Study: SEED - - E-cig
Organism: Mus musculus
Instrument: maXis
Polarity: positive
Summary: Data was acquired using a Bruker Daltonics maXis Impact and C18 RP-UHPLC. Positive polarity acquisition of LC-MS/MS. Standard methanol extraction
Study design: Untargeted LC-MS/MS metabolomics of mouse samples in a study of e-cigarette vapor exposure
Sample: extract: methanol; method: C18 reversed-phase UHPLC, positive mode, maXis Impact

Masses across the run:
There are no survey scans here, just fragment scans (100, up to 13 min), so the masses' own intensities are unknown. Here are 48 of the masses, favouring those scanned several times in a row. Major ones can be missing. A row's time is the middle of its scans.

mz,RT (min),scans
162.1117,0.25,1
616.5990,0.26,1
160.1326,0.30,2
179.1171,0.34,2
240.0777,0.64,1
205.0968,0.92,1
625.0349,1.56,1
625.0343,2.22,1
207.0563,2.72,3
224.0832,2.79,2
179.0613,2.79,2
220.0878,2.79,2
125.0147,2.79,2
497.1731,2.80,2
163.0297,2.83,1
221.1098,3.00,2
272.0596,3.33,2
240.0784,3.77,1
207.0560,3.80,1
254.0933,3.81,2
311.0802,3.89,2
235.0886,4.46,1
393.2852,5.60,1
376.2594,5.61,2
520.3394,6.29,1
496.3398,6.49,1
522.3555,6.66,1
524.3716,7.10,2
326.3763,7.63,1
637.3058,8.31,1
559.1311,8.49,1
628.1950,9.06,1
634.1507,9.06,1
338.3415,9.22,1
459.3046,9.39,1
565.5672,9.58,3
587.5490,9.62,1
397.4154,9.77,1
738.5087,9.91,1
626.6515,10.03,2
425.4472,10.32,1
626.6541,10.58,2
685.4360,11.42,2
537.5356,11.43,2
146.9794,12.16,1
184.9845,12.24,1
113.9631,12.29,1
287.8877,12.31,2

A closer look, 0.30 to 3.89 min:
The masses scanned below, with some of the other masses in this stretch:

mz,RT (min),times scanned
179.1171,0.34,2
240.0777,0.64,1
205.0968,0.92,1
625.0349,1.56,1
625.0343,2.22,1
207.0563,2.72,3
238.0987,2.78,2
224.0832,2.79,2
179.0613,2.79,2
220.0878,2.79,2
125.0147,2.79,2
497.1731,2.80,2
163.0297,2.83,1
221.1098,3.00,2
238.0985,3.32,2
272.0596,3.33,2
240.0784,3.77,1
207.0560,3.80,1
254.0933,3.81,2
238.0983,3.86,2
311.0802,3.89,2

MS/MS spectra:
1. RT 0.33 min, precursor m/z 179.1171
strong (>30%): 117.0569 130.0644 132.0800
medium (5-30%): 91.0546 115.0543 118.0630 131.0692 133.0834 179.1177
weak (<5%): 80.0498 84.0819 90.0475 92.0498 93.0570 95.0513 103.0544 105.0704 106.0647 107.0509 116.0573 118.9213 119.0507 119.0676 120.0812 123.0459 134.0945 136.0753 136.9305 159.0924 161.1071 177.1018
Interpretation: Tentative: Nicotine-N-oxide (C10H14N2O, [M+H]+), C[N+]1([O-])CCCC1c1cccnc1, or a close isomer. Compound class: Organoheterocyclic compounds > Pyridines and derivatives.

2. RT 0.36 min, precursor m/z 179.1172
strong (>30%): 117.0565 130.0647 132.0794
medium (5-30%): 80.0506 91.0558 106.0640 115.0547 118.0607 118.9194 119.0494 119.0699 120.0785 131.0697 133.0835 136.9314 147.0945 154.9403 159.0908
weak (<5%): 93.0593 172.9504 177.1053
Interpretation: Ion formula C10H15N2O+; adduct and structure open. Estimated probability 1.00. Class: Pyridines and derivatives.

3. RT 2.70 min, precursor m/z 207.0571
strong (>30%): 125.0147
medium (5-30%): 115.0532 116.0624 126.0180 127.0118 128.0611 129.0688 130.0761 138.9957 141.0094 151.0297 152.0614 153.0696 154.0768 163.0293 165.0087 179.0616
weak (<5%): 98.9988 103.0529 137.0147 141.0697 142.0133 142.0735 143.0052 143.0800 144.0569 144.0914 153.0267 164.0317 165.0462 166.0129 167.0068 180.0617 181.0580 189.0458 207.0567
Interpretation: Ion formula C12H12ClO+; adduct and structure open. Another ion of the same compound would help confirm this. Estimated probability 0.98.

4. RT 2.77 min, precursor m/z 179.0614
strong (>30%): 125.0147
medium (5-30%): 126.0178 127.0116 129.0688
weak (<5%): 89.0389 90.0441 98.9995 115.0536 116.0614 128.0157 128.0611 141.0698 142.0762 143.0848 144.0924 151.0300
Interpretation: Ion formula C11H12Cl+; adduct and structure open. May be an in-source fragment. Estimated probability 0.99.

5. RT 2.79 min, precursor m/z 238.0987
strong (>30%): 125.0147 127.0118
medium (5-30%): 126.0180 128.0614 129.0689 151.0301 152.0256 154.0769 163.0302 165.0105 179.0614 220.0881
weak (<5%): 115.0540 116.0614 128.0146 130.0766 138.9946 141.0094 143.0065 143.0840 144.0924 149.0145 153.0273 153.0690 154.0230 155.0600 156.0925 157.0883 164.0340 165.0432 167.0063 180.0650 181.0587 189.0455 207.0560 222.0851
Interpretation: Ion formula C13H17ClNO+; adduct and structure open. Estimated probability 1.00.

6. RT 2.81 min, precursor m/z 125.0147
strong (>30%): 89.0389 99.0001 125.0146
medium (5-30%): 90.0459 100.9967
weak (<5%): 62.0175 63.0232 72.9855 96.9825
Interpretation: Ion formula C7H6Cl+; adduct and structure open. Estimated probability 0.99.

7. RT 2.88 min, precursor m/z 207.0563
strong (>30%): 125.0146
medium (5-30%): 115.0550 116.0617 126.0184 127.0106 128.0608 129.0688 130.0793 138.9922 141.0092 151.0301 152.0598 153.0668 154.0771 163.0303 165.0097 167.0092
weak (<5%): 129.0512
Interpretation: Ion formula C12H12ClO+; adduct and structure open. Another ion of the same compound would help confirm this. Estimated probability 0.93.

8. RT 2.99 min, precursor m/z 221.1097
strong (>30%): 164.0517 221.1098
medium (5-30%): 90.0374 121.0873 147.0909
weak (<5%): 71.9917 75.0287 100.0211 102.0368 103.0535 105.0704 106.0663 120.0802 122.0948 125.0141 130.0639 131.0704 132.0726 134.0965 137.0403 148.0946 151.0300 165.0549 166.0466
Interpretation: C12H16N2S, seen as [M+H]+; assigned to Xylazine, Cc1cccc(C)c1NC1=NCCCS1. Estimated probability 1.00. Class: Benzene and substituted derivatives.
Chance of each structure for C12H16N2S [M+H]+: Xylazine, Cc1cccc(C)c1NC1=NCCCS1 (100%); none of these (0%)

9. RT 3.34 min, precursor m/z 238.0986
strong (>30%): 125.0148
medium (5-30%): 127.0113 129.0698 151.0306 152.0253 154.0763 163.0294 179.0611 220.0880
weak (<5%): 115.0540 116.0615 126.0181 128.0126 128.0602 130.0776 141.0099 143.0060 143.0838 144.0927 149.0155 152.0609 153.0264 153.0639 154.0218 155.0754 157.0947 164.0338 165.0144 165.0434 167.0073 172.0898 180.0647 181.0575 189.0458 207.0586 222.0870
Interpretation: Ion formula C13H17ClNO+; adduct and structure open. Estimated probability 1.00.

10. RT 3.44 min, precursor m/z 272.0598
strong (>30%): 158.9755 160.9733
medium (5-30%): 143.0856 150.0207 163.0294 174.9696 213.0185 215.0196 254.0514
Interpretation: Ion formula C13H16Cl2NO+; adduct and structure open. Estimated probability 0.99.

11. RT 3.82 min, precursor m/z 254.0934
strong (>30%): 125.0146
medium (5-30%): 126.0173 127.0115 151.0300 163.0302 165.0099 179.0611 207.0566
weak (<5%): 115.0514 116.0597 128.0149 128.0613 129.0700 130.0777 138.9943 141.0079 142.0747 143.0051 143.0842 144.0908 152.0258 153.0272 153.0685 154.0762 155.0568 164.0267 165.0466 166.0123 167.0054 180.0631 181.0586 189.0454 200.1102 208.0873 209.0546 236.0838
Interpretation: Ion formula C13H17ClNO2+; adduct and structure open. Estimated probability 0.98. Class: Benzene and substituted derivatives.

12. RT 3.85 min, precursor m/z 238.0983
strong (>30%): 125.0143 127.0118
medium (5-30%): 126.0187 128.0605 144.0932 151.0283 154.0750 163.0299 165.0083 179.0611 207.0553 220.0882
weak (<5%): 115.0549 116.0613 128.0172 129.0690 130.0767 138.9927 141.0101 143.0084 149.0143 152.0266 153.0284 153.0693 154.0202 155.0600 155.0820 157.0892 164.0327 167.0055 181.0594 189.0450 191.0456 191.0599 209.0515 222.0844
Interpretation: Ion formula C13H17ClNO+; adduct and structure open. Estimated probability 1.00. Class: Benzene and substituted derivatives.

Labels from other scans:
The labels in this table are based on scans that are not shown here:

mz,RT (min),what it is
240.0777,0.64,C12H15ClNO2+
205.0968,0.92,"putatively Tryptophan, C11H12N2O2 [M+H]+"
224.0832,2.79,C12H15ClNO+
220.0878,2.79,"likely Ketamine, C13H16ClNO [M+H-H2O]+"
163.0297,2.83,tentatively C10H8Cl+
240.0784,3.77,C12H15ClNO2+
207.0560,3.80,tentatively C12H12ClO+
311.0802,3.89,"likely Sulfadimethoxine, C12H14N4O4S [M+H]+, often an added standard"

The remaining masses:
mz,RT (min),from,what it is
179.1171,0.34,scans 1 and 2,"tentatively Nicotine-N-oxide or an isomer, C10H14N2O [M+H]+"
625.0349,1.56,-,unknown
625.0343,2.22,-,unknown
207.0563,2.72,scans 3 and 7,probably C12H12ClO+
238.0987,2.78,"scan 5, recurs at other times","C13H17ClNO+ (perhaps background, or a peak's tail)"
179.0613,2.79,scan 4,C11H12Cl+
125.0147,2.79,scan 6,C7H6Cl+
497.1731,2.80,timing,probably [2M+Na]+ of the molecule that gives 220.0878 (likely Ketamine)
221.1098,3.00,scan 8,"Xylazine, C12H16N2S [M+H]+"
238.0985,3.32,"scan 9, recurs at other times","C13H17ClNO+ (perhaps background, or a peak's tail)"
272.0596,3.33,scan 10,C13H16Cl2NO+
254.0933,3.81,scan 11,C13H17ClNO2+
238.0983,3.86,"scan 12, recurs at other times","C13H17ClNO+ (perhaps background, or a peak's tail)"

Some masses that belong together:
- At 2.79 min, 2 masses probably come from one molecule, likely Ketamine (C13H16ClNO): 220.0878 [M+H-H2O]+ and 497.1731 [2M+Na]+.